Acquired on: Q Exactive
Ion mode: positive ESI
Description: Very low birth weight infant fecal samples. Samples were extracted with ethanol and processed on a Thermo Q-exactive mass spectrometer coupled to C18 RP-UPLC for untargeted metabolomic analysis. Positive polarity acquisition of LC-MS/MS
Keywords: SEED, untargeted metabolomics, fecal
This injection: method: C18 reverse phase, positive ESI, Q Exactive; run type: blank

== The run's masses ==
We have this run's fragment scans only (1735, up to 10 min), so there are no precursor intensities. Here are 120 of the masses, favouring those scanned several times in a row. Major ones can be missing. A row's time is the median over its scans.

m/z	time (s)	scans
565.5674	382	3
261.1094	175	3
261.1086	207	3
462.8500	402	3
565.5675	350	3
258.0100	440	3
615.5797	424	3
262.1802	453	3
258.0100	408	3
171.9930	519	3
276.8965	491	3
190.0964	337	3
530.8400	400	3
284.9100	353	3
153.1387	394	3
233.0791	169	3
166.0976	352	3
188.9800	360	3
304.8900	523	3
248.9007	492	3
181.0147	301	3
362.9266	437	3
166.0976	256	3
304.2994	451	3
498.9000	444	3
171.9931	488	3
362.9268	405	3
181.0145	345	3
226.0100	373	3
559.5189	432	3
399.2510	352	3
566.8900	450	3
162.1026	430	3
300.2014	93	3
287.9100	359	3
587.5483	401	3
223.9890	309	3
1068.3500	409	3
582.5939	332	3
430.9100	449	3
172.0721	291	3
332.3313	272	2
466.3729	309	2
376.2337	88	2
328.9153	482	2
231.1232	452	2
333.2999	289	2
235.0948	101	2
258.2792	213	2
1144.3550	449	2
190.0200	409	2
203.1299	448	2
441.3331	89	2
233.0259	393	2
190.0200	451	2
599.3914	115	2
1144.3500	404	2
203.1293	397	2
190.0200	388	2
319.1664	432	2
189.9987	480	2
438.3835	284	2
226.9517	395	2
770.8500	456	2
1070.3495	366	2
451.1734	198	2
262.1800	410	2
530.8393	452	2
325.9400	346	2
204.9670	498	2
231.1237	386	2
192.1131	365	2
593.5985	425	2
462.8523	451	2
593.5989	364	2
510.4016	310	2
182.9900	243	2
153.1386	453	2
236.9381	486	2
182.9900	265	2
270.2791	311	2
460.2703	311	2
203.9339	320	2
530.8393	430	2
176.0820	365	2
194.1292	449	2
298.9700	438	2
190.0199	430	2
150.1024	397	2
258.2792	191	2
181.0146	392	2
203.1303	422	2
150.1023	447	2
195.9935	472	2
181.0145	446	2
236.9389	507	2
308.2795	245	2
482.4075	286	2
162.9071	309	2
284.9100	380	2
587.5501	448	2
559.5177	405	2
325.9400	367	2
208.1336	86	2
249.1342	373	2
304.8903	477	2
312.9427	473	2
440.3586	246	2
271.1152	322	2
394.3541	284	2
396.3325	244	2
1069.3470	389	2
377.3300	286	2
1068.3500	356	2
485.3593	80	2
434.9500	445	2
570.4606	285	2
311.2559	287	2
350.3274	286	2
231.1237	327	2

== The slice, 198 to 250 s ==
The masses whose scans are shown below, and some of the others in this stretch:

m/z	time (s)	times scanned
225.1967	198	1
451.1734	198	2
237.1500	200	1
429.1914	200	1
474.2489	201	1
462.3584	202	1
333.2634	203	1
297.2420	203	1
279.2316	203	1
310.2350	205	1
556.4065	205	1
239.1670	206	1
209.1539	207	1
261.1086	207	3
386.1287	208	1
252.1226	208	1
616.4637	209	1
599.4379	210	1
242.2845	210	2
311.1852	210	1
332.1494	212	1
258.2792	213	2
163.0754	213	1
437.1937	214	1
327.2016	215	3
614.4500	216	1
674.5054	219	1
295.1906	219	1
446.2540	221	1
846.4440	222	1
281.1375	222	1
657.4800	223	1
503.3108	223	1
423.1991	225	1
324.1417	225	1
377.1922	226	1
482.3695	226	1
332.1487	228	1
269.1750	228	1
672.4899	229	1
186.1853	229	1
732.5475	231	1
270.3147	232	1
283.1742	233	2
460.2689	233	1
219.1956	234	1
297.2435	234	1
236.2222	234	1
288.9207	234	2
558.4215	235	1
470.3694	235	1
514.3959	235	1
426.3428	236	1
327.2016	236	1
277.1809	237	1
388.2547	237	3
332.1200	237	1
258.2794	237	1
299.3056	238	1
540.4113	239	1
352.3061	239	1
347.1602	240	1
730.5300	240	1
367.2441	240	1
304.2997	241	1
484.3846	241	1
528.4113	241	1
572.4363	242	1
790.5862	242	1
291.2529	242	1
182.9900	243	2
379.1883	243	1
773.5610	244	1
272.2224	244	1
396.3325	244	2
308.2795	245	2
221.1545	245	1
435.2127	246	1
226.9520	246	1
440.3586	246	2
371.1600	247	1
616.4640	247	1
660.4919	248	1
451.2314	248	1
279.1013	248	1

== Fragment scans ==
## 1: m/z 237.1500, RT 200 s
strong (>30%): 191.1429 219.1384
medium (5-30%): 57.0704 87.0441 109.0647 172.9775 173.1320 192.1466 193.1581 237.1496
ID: Likely formula C14H20O3 ([M+H]+, ion C14H21O3+).
Annotated peaks:
57.0704 = C4H9+ (loss of C10H12O3)
87.0441 = C4H7O2+ (loss of C10H14O)
109.0647 = C7H9O+ (loss of C7H12O2)
173.1320 = C13H17+ (loss of CH2O2 + H2O)
191.1429 = C13H19O+ (loss of CH2O2)
193.1581 = C13H21O+ (loss of CO2)
219.1384 = C14H19O2+ (loss of H2O)
237.1496 = C14H21O3+ (precursor)

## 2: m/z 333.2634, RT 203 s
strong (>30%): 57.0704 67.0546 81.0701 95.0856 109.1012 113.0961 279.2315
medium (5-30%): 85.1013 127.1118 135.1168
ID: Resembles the [M+H]+ spectrum of FA 18:1;O2 (m/z 315.2530); the precursor differs by +H2O. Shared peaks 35, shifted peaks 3. That gives C18H37O5+. Most simply water added: a hydrated form, or a less dehydrated ion of the same compound, position undetermined. Treat the relationship as a lead only.
Annotated peaks:
57.0704 = C4H9+
67.0546 = C5H7+
81.0701 = C6H9+
85.1013 = C6H13+
95.0856 = C7H11+
109.1012 = C8H13+
113.0961 = C7H13O+
127.1118 = C8H15O+
135.1168 = C10H15+
279.2315 = C18H31O2+ (loss of 3 H2O)

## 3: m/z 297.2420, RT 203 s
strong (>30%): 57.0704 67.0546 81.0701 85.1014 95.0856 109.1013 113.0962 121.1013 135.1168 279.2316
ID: The ion is C18H33O3+.
Annotated peaks:
57.0704 = C4H9+
67.0546 = C5H7+
81.0701 = C6H9+
85.1014 = C6H13+
95.0856 = C7H11+
109.1013 = C8H13+ (loss of C10H20O3)
113.0962 = C7H13O+ (loss of C11H20O2)
121.1013 = C9H13+ (loss of C9H20O3)
135.1168 = C10H15+ (loss of C8H18O3)
279.2316 = C18H31O2+ (loss of H2O)

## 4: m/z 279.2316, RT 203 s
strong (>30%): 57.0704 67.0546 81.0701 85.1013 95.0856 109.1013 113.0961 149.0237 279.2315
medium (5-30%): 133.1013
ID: The ion is C18H31O2+.
Annotated peaks:
57.0704 = C4H9+
67.0546 = C5H7+
81.0701 = C6H9+ (loss of C12H22O2)
85.1013 = C6H13+ (loss of C12H18O2)
95.0856 = C7H11+ (loss of C11H20O2)
109.1013 = C8H13+ (loss of C10H18O2)
113.0961 = C7H13O+ (loss of C11H18O)
133.1013 = C10H13+ (loss of C8H18O2)
279.2315 = C18H31O2+ (precursor)

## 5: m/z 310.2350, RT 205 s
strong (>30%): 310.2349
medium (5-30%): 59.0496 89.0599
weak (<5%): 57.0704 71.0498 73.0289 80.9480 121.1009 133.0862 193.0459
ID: The ion is C16H33NNaO3+. Another ion of the same compound would help confirm this.
Annotated peaks:
57.0704 = C4H9+
59.0496 = C3H7O+
71.0498 = C4H7O+
73.0289 = C3H5O2+
121.1009 = C9H13+
310.2349 = C16H33NNaO3+ (precursor)

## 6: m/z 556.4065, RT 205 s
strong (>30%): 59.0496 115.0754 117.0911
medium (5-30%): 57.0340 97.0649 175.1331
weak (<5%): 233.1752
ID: Likely formula C27H54O10 ([M+NH4]+, ion C27H58NO10+).
Ranked candidates for C27H54O10 [M+NH4]+:
CC(O)COC(C)COC(C)COC(C)COC(C)COC(C)COC(C)COC(C)COCC1CO1 (in silico) (0.11)
CC(CO)OCC(C)OCC(C)OCC(C)OCC(C)OCC(C)OCC(C)OCC(C)OCC1CO1 (in silico) (0.03)
other (0.86)
Annotated peaks:
57.0340 = C3H5O+
59.0496 = C3H7O+
97.0649 = C6H9O+
115.0754 = C6H11O2+
117.0911 = C6H13O2+
175.1331 = C9H19O3+

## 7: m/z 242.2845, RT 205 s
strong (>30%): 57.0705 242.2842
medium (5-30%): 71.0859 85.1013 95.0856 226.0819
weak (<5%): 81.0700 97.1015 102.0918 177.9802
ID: The ion is C16H36N+.
Annotated peaks:
57.0705 = C4H9+ (loss of C12H27N)
71.0859 = C5H11+ (loss of C11H25N)
85.1013 = C6H13+ (loss of C10H23N)
97.1015 = C7H13+
242.2842 = C16H36N+ (precursor)

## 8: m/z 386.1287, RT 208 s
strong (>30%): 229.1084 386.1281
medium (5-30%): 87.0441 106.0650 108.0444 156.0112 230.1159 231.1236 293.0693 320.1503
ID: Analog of Sulfapyrazole (Cc1cc(NS(=O)(=O)c2ccc(N)cc2)n(-c2ccccc2)n1); mass difference +57.0215, +C2H3NO. 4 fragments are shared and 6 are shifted. Formula C18H19N5O3S, [M+H]+. The link is tentative.
Annotated peaks:
106.0650 = C7H8N+
108.0444 = C6H6NO+
156.0112 = C6H6NO2S+
229.1084 = C12H13N4O+ (loss of C6H7NO2S)
230.1159 = C12H14N4O+•
231.1236 = C12H15N4O+ (loss of C6H5NO2S)
293.0693 = C12H13N4O3S+ (loss of C6H7N)
386.1281 = C18H20N5O3S+ (precursor)

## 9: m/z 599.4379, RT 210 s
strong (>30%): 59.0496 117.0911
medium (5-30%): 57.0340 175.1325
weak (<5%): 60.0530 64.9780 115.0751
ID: Neutral formula C30H62O11 ([M+H]+); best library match PPG (10), SMILES CC(O)COC(C)COC(C)COC(C)COC(C)COC(C)COC(C)COC(C)COC(C)COC(C)CO.
Annotated peaks:
57.0340 = C3H5O+
59.0496 = C3H7O+
115.0751 = C6H11O2+
117.0911 = C6H13O2+
175.1325 = C9H19O3+

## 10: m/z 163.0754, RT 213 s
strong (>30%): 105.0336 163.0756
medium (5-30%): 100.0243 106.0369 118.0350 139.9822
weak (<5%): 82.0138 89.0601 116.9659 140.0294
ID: The ion is C10H11O2+. May be an in-source fragment.
Annotated peaks:
105.0336 = C7H5O+ (loss of C3H6O)
163.0756 = C10H11O2+ (precursor)

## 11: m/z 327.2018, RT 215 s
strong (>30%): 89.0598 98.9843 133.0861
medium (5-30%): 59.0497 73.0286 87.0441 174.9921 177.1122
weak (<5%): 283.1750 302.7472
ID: [M+H]+ of C14H30O8: heptaethylene glycol, OCCOCCOCCOCCOCCOCCOCCO.
Ranked candidates for C14H30O8 [M+H]+:
heptaethylene glycol, OCCOCCOCCOCCOCCOCCOCCO (0.94)
other (0.06)
Annotated peaks:
59.0497 = C3H7O+
73.0286 = C3H5O2+
87.0441 = C4H7O2+
89.0598 = C4H9O2+ (piece *CCOCCO)
133.0861 = C6H13O3+ (piece *CCOCCOCCO)
177.1122 = C8H17O4+ (piece *CCOCCOCCOCCO)
283.1750 = C12H27O7+ (loss of C2H4O)

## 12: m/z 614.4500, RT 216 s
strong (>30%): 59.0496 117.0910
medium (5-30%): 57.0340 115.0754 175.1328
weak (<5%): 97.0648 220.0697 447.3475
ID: Likely formula C30H60O11 ([M+NH4]+, ion C30H64NO11+).
Ranked candidates for C30H60O11 [M+NH4]+:
CC(O)COC(C)COC(C)COC(C)COC(C)COC(C)COC(C)COC(C)COC(C)COCC1CO1 (in silico) (0.16)
CC(CO)OCC(C)OCC(C)OCC(C)OCC(C)OCC(C)OCC(C)OCC(C)OCC(C)OCC1CO1 (in silico) (0.06)
other (0.78)
Annotated peaks:
57.0340 = C3H5O+
59.0496 = C3H7O+
115.0754 = C6H11O2+
117.0910 = C6H13O2+
175.1328 = C9H19O3+

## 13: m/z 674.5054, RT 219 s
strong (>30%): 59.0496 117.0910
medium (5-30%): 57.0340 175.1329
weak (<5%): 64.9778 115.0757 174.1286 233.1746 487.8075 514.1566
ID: [M+NH4]+ of C33H68O12: PPG (11), CC(O)COC(C)COC(C)COC(C)COC(C)COC(C)COC(C)COC(C)COC(C)COC(C)COC(C)CO. Likely class: Organooxygen compounds.
Ranked candidates for C33H68O12 [M+NH4]+:
PPG (11), CC(O)COC(C)COC(C)COC(C)COC(C)COC(C)COC(C)COC(C)COC(C)COC(C)COC(C)CO (0.94)
other (0.06)
Annotated peaks:
57.0340 = C3H5O+
59.0496 = C3H7O+
117.0910 = C6H13O2+
175.1329 = C9H19O3+

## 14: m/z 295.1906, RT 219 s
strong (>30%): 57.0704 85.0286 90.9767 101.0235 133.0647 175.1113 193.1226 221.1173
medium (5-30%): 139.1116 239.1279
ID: Likely formula C17H26O4 ([M+H]+, ion C17H27O4+).
Annotated peaks:
57.0704 = C4H9+
85.0286 = C4H5O2+
101.0235 = C4H5O3+ (loss of C13H22O)
133.0647 = C9H9O+ (loss of C8H18O3)
139.1116 = C9H15O+ (loss of C8H12O3)
175.1113 = C12H15O+ (loss of C5H12O3)
193.1226 = C12H17O2+ (loss of C5H10O2)
221.1173 = C13H17O3+ (loss of C4H10O)
239.1279 = C13H19O4+ (loss of C4H8)

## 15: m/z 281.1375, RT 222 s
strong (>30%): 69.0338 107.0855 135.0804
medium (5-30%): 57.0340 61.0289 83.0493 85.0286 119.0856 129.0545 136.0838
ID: The ion is C15H21O5+.
Ranked candidates for C15H22O6 [M+H-H2O]+:
Cc1ccc(C2OC(CO)C(O)C(C(O)CO)O2)cc1C (0.27)
Cc1ccc(C2OCC(O)C(C(O)C(O)CO)O2)cc1C (0.09)
Cc1ccc(C2OCC(O)C(C(O)C(O)CO)O2)c(C)c1 (0.07)
other (0.57)
Annotated peaks:
57.0340 = C3H5O+
61.0289 = C2H5O2+
69.0338 = C4H5O+
83.0493 = C5H7O+ (loss of C10H14O4)
85.0286 = C4H5O2+ (loss of C11H16O3)
107.0855 = C8H11+ (loss of C7H10O5)
119.0856 = C9H11+ (loss of C6H10O5)
129.0545 = C6H9O3+ (loss of C9H12O2)
135.0804 = C9H11O+ (loss of C6H10O4)

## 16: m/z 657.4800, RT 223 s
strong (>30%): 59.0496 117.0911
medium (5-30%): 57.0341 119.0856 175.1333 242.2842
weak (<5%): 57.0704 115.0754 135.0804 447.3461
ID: Comes out with scan 13, and together they fit one molecule, C33H68O12, as [M+NH4]+ there and [M+H]+ here. [M+H]+ of C33H68O12, probably PPG (11), CC(O)COC(C)COC(C)COC(C)COC(C)COC(C)COC(C)COC(C)COC(C)COC(C)COC(C)CO.
Ranked candidates for C33H68O12 [M+H]+:
PPG (11), CC(O)COC(C)COC(C)COC(C)COC(C)COC(C)COC(C)COC(C)COC(C)COC(C)COC(C)CO (0.75)
other (0.25)
Annotated peaks:
57.0341 = C3H5O+
59.0496 = C3H7O+
117.0911 = C6H13O2+
119.0856 = C9H11+
175.1333 = C9H19O3+

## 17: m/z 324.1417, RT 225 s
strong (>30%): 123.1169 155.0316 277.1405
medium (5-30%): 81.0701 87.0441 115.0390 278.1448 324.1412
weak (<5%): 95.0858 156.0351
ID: Likely formula C14H23NO6 ([M+Na]+, ion C14H23NNaO6+). Likely class: Fatty Acyls.
Annotated peaks:
81.0701 = C6H9+
87.0441 = C4H7O2+
115.0390 = C5H7O3+
123.1169 = C9H15+
155.0316 = C5H8NaO4+ (loss of C9H15NO2)
324.1412 = C14H23NNaO6+ (precursor)

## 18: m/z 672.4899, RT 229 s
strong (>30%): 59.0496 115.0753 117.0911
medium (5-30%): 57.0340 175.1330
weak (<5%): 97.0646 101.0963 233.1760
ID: Likely formula C33H66O12 ([M+NH4]+, ion C33H70NO12+).
Ranked candidates for C33H66O12 [M+NH4]+:
CC(O)COC(C)COC(C)COC(C)COC(C)COC(C)COC(C)COC(C)COC(C)COC(C)COCC1CO1 (in silico) (0.08)
CC(CO)OCC(C)OCC(C)OCC(C)OCC(C)OCC(C)OCC(C)OCC(C)OCC(C)OCC(C)OCC1CO1 (in silico) (0.03)
other (0.89)
Annotated peaks:
57.0340 = C3H5O+
59.0496 = C3H7O+
97.0646 = C6H9O+
115.0753 = C6H11O2+
117.0911 = C6H13O2+
175.1330 = C9H19O3+

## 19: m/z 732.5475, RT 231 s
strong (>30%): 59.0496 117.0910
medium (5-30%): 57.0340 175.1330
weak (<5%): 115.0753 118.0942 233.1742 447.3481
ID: [M+NH4]+ of C36H74O13: PPG (12), CC(O)COC(C)COC(C)COC(C)COC(C)COC(C)COC(C)COC(C)COC(C)COC(C)COC(C)COC(C)CO.
Ranked candidates for C36H74O13 [M+NH4]+:
PPG (12), CC(O)COC(C)COC(C)COC(C)COC(C)COC(C)COC(C)COC(C)COC(C)COC(C)COC(C)COC(C)CO (0.95)
other (0.05)
Annotated peaks:
57.0340 = C3H5O+
59.0496 = C3H7O+
115.0753 = C6H11O2+
117.0910 = C6H13O2+
175.1330 = C9H19O3+
233.1742 = C12H25O4+

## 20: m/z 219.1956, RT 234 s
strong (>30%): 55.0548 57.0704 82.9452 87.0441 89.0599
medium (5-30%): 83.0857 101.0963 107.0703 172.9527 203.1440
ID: The ion is C12H27O3+.
Annotated peaks:
55.0548 = C4H7+
57.0704 = C4H9+ (loss of C8H18O3)
83.0857 = C6H11+
87.0441 = C4H7O2+
101.0963 = C6H13O+ (loss of C6H14O2)
107.0703 = C4H11O3+ (loss of C8H16)

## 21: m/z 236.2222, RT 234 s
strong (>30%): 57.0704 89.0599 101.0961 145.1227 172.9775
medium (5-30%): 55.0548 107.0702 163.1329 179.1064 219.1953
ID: [M+NH4]+ of C12H26O3, probably 1-[2-(2-butoxyethoxy)ethoxy]butane, CCCCOCCOCCOCCCC. Likely class: Organooxygen compounds.
Ranked candidates for C12H26O3 [M+NH4]+:
1-[2-(2-butoxyethoxy)ethoxy]butane, CCCCOCCOCCOCCCC (0.73)
other (0.27)
Annotated peaks:
55.0548 = C4H7+
57.0704 = C4H9+ (piece *CCCC)
101.0961 = C6H13O+ (piece *CCOCCCC)
107.0702 = C4H11O3+ (loss of C8H19N)
163.1329 = C8H19O3+ (piece *OCCOCCOCCCC)
219.1953 = C12H27O3+ (loss of NH3)

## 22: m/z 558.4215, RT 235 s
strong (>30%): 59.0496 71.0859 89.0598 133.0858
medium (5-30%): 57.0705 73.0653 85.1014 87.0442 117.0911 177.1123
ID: Tentatively CCCCCCCCCOCCOCCOCCOCCOCCOCCOCCOCCOCCO or a related isomer (C27H56O10, [M+NH4]+).
Ranked candidates for C27H56O10 [M+NH4]+:
CCCCCCCCCOCCOCCOCCOCCOCCOCCOCCOCCOCCO (0.12)
other (0.88)
Annotated peaks:
57.0705 = C4H9+
59.0496 = C3H7O+
71.0859 = C5H11+
73.0653 = C4H9O+
85.1014 = C6H13+
87.0442 = C4H7O2+
89.0598 = C4H9O2+
117.0911 = C6H13O2+
133.0858 = C6H13O3+
177.1123 = C8H17O4+

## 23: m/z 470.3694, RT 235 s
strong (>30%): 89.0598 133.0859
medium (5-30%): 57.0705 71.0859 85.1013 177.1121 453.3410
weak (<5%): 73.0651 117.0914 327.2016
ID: Tentatively CCCCCCCCCOCCOCCOCCOCCOCCOCCOCCO or a related isomer (C23H48O8, [M+NH4]+).
Ranked candidates for C23H48O8 [M+NH4]+:
CCCCCCCCCOCCOCCOCCOCCOCCOCCOCCO (0.41)
CCC(C)CCCCCOCCOCCOCCOCCOCCOCCOCCO (in silico) (0.03)
CC(C)CCCCCCOCCOCCOCCOCCOCCOCCOCCO (in silico) (0.03)
other (0.53)
Annotated peaks:
57.0705 = C4H9+
71.0859 = C5H11+
73.0651 = C4H9O+
85.1013 = C6H13+
89.0598 = C4H9O2+
117.0914 = C6H13O2+
133.0859 = C6H13O3+
177.1121 = C8H17O4+
327.2016 = C14H31O8+ (loss of C9H21N)
453.3410 = C23H49O8+ (loss of NH3)

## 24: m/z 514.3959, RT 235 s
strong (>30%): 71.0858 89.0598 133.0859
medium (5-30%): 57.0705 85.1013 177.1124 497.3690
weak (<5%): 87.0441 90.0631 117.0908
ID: Likely formula C25H52O9 ([M+NH4]+, ion C25H56NO9+).
Ranked candidates for C25H52O9 [M+NH4]+:
CCCCCCCCCOCCOCCOCCOCCOCCOCCOCCOCCO (0.46)
CC(C)CCCCCCOCCOCCOCCOCCOCCOCCOCCOCCO (in silico) (0.03)
other (0.51)
Annotated peaks:
57.0705 = C4H9+
71.0858 = C5H11+
85.1013 = C6H13+
87.0441 = C4H7O2+
89.0598 = C4H9O2+
117.0908 = C6H13O2+
133.0859 = C6H13O3+
177.1124 = C8H17O4+
497.3690 = C25H53O9+ (loss of NH3)

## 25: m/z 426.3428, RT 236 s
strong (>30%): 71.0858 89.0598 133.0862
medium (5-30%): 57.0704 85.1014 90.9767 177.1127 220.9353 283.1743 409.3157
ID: Tentatively CCCCCCCCCOCCOCCOCCOCCOCCOCCO or a related isomer (C21H44O7, [M+NH4]+). Likely class: Organooxygen compounds.
Ranked candidates for C21H44O7 [M+NH4]+:
CCCCCCCCCOCCOCCOCCOCCOCCOCCO (0.37)
CC(C)CCCCCCOCCOCCOCCOCCOCCOCCO (in silico) (0.04)
other (0.59)
Annotated peaks:
57.0704 = C4H9+
71.0858 = C5H11+
85.1014 = C6H13+
89.0598 = C4H9O2+
133.0862 = C6H13O3+
177.1127 = C8H17O4+
283.1743 = C12H27O7+ (loss of C9H21N)
409.3157 = C21H45O7+ (loss of NH3)

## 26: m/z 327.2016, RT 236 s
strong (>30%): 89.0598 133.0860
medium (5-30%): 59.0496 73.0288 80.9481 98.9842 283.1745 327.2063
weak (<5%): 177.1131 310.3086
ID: Tentatively heptaethylene glycol, OCCOCCOCCOCCOCCOCCOCCO (C14H30O8, [M+H]+).
Ranked candidates for C14H30O8 [M+H]+:
heptaethylene glycol, OCCOCCOCCOCCOCCOCCOCCO (0.58)
other (0.42)
Annotated peaks:
59.0496 = C3H7O+
73.0288 = C3H5O2+
89.0598 = C4H9O2+
133.0860 = C6H13O3+ (loss of C8H18O5)
177.1131 = C8H17O4+ (loss of C6H14O4)
283.1745 = C12H27O7+ (loss of C2H4O)

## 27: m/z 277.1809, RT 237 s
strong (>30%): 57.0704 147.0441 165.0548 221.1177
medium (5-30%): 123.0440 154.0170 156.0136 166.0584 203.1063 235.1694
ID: Tentatively 3,5-Di-tert-butyl-4-hydroxycinnamic acid, (E)-, CC(C)(C)c1cc(C=CC(=O)O)cc(C(C)(C)C)c1O (C17H24O3, [M+H]+).
Ranked candidates for C17H24O3 [M+H]+:
3,5-Di-tert-butyl-4-hydroxycinnamic acid, (E)-, CC(C)(C)c1cc(C=CC(=O)O)cc(C(C)(C)C)c1O (0.70)
6,8-ditert-butyl-2-hydroxy-2,3-dihydrochromen-4-one, CC(C)(C)c1cc2c(c(C(C)(C)C)c1)OC(O)CC2=O (0.04)
other (0.26)
Annotated peaks:
57.0704 = C4H9+
123.0440 = C7H7O2+ (loss of C10H18O)
147.0441 = C9H7O2+ (loss of C8H18O)
165.0548 = C9H9O3+ (loss of C8H16)
203.1063 = C13H15O2+ (loss of C4H10O)
221.1177 = C13H17O3+ (loss of C4H8)
235.1694 = C15H23O2+ (loss of C2H2O)

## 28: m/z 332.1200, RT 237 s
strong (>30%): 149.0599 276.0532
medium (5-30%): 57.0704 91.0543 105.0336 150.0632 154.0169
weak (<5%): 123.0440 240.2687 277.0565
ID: Small ions: 91.0543 C7H7+, 57.0704 C4H9+. Often a marker: 91.0543 (benzyl or tropylium); isomers are possible.

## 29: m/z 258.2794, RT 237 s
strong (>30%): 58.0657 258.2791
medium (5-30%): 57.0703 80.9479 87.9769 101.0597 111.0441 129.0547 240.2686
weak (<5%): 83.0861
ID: The ion is C16H36NO+.
Annotated peaks:
57.0703 = C4H9+
58.0657 = C3H8N+
83.0861 = C6H11+
240.2686 = C16H34N+ (loss of H2O)
258.2791 = C16H36NO+ (precursor)

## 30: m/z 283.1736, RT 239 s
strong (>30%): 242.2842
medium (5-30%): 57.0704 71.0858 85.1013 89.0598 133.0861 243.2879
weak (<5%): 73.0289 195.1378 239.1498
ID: Tentative composition C12H27O7+. This scan alone may not settle the call. Much of the strong signal is not assigned to this ion.

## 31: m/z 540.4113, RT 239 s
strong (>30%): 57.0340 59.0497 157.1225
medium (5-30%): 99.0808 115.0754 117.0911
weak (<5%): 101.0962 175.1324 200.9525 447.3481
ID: Likely formula C27H54O9 ([M+NH4]+, ion C27H58NO9+).
Ranked candidates for C27H54O9 [M+NH4]+:
C=CCOCC(C)OCC(C)OCC(C)OCC(C)OCC(C)OCC(C)OCC(C)OCC(C)O (in silico) (0.19)
C=CCOC(C)COC(C)COC(C)COC(C)COC(C)COC(C)COC(C)COC(C)CO (in silico) (0.03)
other (0.78)
Annotated peaks:
57.0340 = C3H5O+
59.0497 = C3H7O+
99.0808 = C6H11O+
101.0962 = C6H13O+
115.0754 = C6H11O2+
117.0911 = C6H13O2+
157.1225 = C9H17O2+

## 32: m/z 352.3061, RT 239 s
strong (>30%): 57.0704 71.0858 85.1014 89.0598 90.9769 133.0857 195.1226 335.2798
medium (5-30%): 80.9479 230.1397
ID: Tentatively 2-[2-[2-(2-decoxyethoxy)ethoxy]ethoxy]ethanol, CCCCCCCCCCOCCOCCOCCOCCO or a related isomer (C18H38O5, [M+NH4]+).
Annotated peaks:
57.0704 = C4H9+
71.0858 = C5H11+
85.1014 = C6H13+
195.1226 = C8H19O5+ (loss of C10H23N)
335.2798 = C18H39O5+ (loss of NH3)

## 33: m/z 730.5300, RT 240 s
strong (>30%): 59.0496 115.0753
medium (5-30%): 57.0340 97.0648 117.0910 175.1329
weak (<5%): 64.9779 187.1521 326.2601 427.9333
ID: Tentative composition C36H76NO13+.
Ranked candidates for C36H72O13 [M+NH4]+:
CC(O)COC(C)COC(C)COC(C)COC(C)COC(C)COC(C)COC(C)COC(C)COC(C)COC(C)COCC1CO1 (in silico) (0.12)
other (0.88)
Annotated peaks:
57.0340 = C3H5O+
59.0496 = C3H7O+
97.0648 = C6H9O+
115.0753 = C6H11O2+
117.0910 = C6H13O2+
175.1329 = C9H19O3+

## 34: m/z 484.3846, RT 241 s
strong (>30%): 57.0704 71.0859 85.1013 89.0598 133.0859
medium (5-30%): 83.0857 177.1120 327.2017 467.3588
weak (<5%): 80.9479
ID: Tentatively CCCCCCCCCCOCCOCCOCCOCCOCCOCCOCCO or a related isomer (C24H50O8, [M+NH4]+).
Annotated peaks:
57.0704 = C4H9+
71.0859 = C5H11+
83.0857 = C6H11+
85.1013 = C6H13+
89.0598 = C4H9O2+
133.0859 = C6H13O3+
177.1120 = C8H17O4+
327.2017 = C14H31O8+ (loss of C10H23N)
467.3588 = C24H51O8+ (loss of NH3)

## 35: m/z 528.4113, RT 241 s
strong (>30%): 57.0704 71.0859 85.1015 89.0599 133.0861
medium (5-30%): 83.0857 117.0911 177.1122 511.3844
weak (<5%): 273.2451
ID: Likely CCCCCCCCCCOCCOCCOCCOCCOCCOCCOCCOCCO or a close isomer (C26H54O9, [M+NH4]+).
Annotated peaks:
57.0704 = C4H9+
71.0859 = C5H11+
83.0857 = C6H11+
85.1015 = C6H13+
89.0599 = C4H9O2+
117.0911 = C6H13O2+
133.0861 = C6H13O3+
177.1122 = C8H17O4+
511.3844 = C26H55O9+ (loss of NH3)

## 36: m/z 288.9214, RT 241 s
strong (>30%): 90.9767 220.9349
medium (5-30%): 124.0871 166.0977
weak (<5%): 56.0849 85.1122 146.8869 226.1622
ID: Likely inorganic or metal-containing ion.

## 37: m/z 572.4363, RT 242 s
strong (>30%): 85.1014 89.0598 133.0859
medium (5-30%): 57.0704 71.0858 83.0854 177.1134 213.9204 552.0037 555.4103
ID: Tentatively CCCCCCCCCCOCCOCCOCCOCCOCCOCCOCCOCCOCCO or a related isomer (C28H58O10, [M+NH4]+). Likely class: Organooxygen compounds.
Annotated peaks:
57.0704 = C4H9+
71.0858 = C5H11+
83.0854 = C6H11+
85.1014 = C6H13+
89.0598 = C4H9O2+
133.0859 = C6H13O3+
177.1134 = C8H17O4+
555.4103 = C28H59O10+ (loss of NH3)

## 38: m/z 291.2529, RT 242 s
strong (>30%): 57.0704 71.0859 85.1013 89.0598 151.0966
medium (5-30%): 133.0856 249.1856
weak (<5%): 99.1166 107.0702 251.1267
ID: Tentatively 2-[2-(2-decoxyethoxy)ethoxy]ethanol, CCCCCCCCCCOCCOCCOCCO or a related isomer (C16H34O4, [M+H]+).
Annotated peaks:
57.0704 = C4H9+
71.0859 = C5H11+
85.1013 = C6H13+
99.1166 = C7H15+ (loss of C9H20O4)
107.0702 = C4H11O3+ (loss of C12H24O)
151.0966 = C6H15O4+ (loss of C10H20)

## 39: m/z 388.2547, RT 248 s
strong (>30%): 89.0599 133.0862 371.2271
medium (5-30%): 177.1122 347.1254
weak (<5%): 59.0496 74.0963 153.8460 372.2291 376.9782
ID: [M+NH4]+ of C16H34O9, probably Octaethylene glycol, OCCOCCOCCOCCOCCOCCOCCOCCO.
Ranked candidates for C16H34O9 [M+NH4]+:
Octaethylene glycol, OCCOCCOCCOCCOCCOCCOCCOCCO (0.88)
other (0.12)
Annotated peaks:
59.0496 = C3H7O+
89.0599 = C4H9O2+ (piece *CCOCCO)
133.0862 = C6H13O3+ (piece *CCOCCOCCO)
177.1122 = C8H17O4+ (piece *CCOCCOCCOCCO)
371.2271 = C16H35O9+ (loss of NH3)

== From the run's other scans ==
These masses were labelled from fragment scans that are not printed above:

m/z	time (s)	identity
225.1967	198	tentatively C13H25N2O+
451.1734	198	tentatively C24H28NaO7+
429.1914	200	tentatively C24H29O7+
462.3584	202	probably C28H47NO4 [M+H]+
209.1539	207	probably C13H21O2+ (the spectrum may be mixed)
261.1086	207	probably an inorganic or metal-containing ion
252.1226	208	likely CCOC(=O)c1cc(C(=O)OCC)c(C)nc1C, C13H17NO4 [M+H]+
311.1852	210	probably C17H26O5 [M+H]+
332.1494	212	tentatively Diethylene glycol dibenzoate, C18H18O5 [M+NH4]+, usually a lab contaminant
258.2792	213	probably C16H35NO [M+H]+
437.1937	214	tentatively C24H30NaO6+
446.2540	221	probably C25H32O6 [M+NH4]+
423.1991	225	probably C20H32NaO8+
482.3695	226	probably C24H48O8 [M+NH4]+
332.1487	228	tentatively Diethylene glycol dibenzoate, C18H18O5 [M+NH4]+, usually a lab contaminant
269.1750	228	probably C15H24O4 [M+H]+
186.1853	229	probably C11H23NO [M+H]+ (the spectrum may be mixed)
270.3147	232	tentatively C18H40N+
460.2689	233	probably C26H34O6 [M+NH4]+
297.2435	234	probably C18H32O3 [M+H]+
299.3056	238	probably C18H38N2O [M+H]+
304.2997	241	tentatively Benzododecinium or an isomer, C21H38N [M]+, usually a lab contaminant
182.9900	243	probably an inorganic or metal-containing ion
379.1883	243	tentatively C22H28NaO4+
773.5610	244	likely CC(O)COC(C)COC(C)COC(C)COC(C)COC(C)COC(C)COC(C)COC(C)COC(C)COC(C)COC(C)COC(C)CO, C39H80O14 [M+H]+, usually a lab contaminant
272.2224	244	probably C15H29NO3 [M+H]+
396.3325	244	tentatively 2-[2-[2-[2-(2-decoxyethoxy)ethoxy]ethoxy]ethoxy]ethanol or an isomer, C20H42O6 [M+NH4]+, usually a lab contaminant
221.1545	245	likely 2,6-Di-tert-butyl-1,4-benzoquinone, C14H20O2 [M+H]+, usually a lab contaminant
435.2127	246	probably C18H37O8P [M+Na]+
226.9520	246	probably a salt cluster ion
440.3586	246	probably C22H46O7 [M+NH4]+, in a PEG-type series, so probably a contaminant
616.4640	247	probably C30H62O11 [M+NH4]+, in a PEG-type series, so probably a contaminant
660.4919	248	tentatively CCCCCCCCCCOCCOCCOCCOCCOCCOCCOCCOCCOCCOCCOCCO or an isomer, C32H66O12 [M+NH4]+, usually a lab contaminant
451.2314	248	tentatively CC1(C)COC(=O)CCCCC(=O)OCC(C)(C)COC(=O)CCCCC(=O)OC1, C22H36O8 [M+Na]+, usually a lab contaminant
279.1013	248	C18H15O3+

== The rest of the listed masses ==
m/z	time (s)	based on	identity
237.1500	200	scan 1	probably C14H20O3 [M+H]+
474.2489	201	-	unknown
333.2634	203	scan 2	C18H37O5+
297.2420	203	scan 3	C18H33O3+
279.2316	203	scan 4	C18H31O2+
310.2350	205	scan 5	probably C16H33NNaO3+
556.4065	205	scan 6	probably C27H54O10 [M+NH4]+
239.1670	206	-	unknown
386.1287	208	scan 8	probably C18H19N5O3S [M+H]+
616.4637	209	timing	probably [M+NH4]+ of the molecule that gives 599.4379 (putatively PPG (10)), usually a lab contaminant
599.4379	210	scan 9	putatively PPG (10), C30H62O11 [M+H]+, usually a lab contaminant
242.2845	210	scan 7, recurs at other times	C16H36N+ (perhaps background, or a peak's tail)
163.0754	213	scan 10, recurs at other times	C10H11O2+ (perhaps background, or a peak's tail)
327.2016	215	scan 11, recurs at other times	heptaethylene glycol, C14H30O8 [M+H]+, usually a lab contaminant (perhaps background, or a peak's tail)
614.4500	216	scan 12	probably C30H60O11 [M+NH4]+
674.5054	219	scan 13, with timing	probably [M+NH4]+ of the molecule that gives 657.4800 (likely PPG (11)), usually a lab contaminant
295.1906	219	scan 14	probably C17H26O4 [M+H]+
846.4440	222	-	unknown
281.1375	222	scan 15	C15H21O5+
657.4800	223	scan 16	likely PPG (11), C33H68O12 [M+H]+, usually a lab contaminant
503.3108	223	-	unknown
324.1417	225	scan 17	probably C14H23NO6 [M+Na]+
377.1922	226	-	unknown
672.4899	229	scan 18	probably C33H66O12 [M+NH4]+
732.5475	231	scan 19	PPG (12), C36H74O13 [M+NH4]+, usually a lab contaminant
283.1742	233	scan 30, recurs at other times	tentatively C12H27O7+ (the spectrum may be mixed) (perhaps background, or a peak's tail)
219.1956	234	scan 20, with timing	probably [M+H]+ of the molecule that gives 236.2222 (likely 1-[2-(2-butoxyethoxy)ethoxy]butane), usually a lab contaminant
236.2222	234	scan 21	likely 1-[2-(2-butoxyethoxy)ethoxy]butane, C12H26O3 [M+NH4]+, usually a lab contaminant
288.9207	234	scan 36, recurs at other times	probably an inorganic or metal-containing ion (perhaps background, or a peak's tail)
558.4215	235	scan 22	tentatively CCCCCCCCCOCCOCCOCCOCCOCCOCCOCCOCCOCCO or an isomer, C27H56O10 [M+NH4]+, usually a lab contaminant
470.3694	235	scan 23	tentatively CCCCCCCCCOCCOCCOCCOCCOCCOCCOCCO or an isomer, C23H48O8 [M+NH4]+, usually a lab contaminant
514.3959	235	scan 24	probably C25H52O9 [M+NH4]+
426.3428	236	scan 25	tentatively CCCCCCCCCOCCOCCOCCOCCOCCOCCO or an isomer, C21H44O7 [M+NH4]+, usually a lab contaminant
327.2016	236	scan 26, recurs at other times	tentatively heptaethylene glycol, C14H30O8 [M+H]+, usually a lab contaminant (perhaps background, or a peak's tail)
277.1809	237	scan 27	tentatively 3,5-Di-tert-butyl-4-hydroxycinnamic acid, (E)-, C17H24O3 [M+H]+, usually a lab contaminant
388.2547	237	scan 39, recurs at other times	likely Octaethylene glycol, C16H34O9 [M+NH4]+, usually a lab contaminant (perhaps background, or a peak's tail)
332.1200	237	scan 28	unknown
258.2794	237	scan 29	C16H36NO+
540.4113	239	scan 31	probably C27H54O9 [M+NH4]+
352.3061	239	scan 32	tentatively 2-[2-[2-(2-decoxyethoxy)ethoxy]ethoxy]ethanol or an isomer, C18H38O5 [M+NH4]+, usually a lab contaminant
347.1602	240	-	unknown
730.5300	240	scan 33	tentatively C36H76NO13+
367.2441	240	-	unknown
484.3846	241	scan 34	tentatively CCCCCCCCCCOCCOCCOCCOCCOCCOCCOCCO or an isomer, C24H50O8 [M+NH4]+, usually a lab contaminant
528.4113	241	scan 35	likely CCCCCCCCCCOCCOCCOCCOCCOCCOCCOCCOCCO or an isomer, C26H54O9 [M+NH4]+, usually a lab contaminant
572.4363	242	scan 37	tentatively CCCCCCCCCCOCCOCCOCCOCCOCCOCCOCCOCCOCCO or an isomer, C28H58O10 [M+NH4]+, usually a lab contaminant
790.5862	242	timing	probably [M+NH4]+ of the molecule that gives 773.5610 (C39H80O14), usually a lab contaminant
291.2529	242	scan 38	tentatively 2-[2-(2-decoxyethoxy)ethoxy]ethanol or an isomer, C16H34O4 [M+H]+, usually a lab contaminant
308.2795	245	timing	probably [M+NH4]+ of the molecule that gives 291.2529 (tentatively 2-[2-(2-decoxyethoxy)ethoxy]ethanol or an isomer), usually a lab contaminant
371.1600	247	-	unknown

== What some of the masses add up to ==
- At 210 s, 2 masses probably come from one molecule, putatively PPG (10) (C30H62O11), usually a lab contaminant: 599.4379 [M+H]+ and 616.4637 [M+NH4]+.
- At 223 s, 2 masses probably come from one molecule, likely PPG (11) (C33H68O12), usually a lab contaminant: 657.4800 [M+H]+ and 674.5054 [M+NH4]+.
- At 234 s, 2 masses probably come from one molecule, likely 1-[2-(2-butoxyethoxy)ethoxy]butane (C12H26O3), usually a lab contaminant: 236.2222 [M+NH4]+ and 219.1956 [M+H]+.
- At 242 s, 2 masses probably come from one molecule, tentatively 2-[2-(2-decoxyethoxy)ethoxy]ethanol or an isomer (C16H34O4), usually a lab contaminant: 291.2529 [M+H]+ and 308.2795 [M+NH4]+.
- At 244 s, 2 masses probably come from one molecule, likely CC(O)COC(C)COC(C)COC(C)COC(C)COC(C)COC(C)COC(C)COC(C)COC(C)COC(C)COC(C)COC(C)CO (C39H80O14), usually a lab contaminant: 773.5610 [M+H]+ and 790.5862 [M+NH4]+.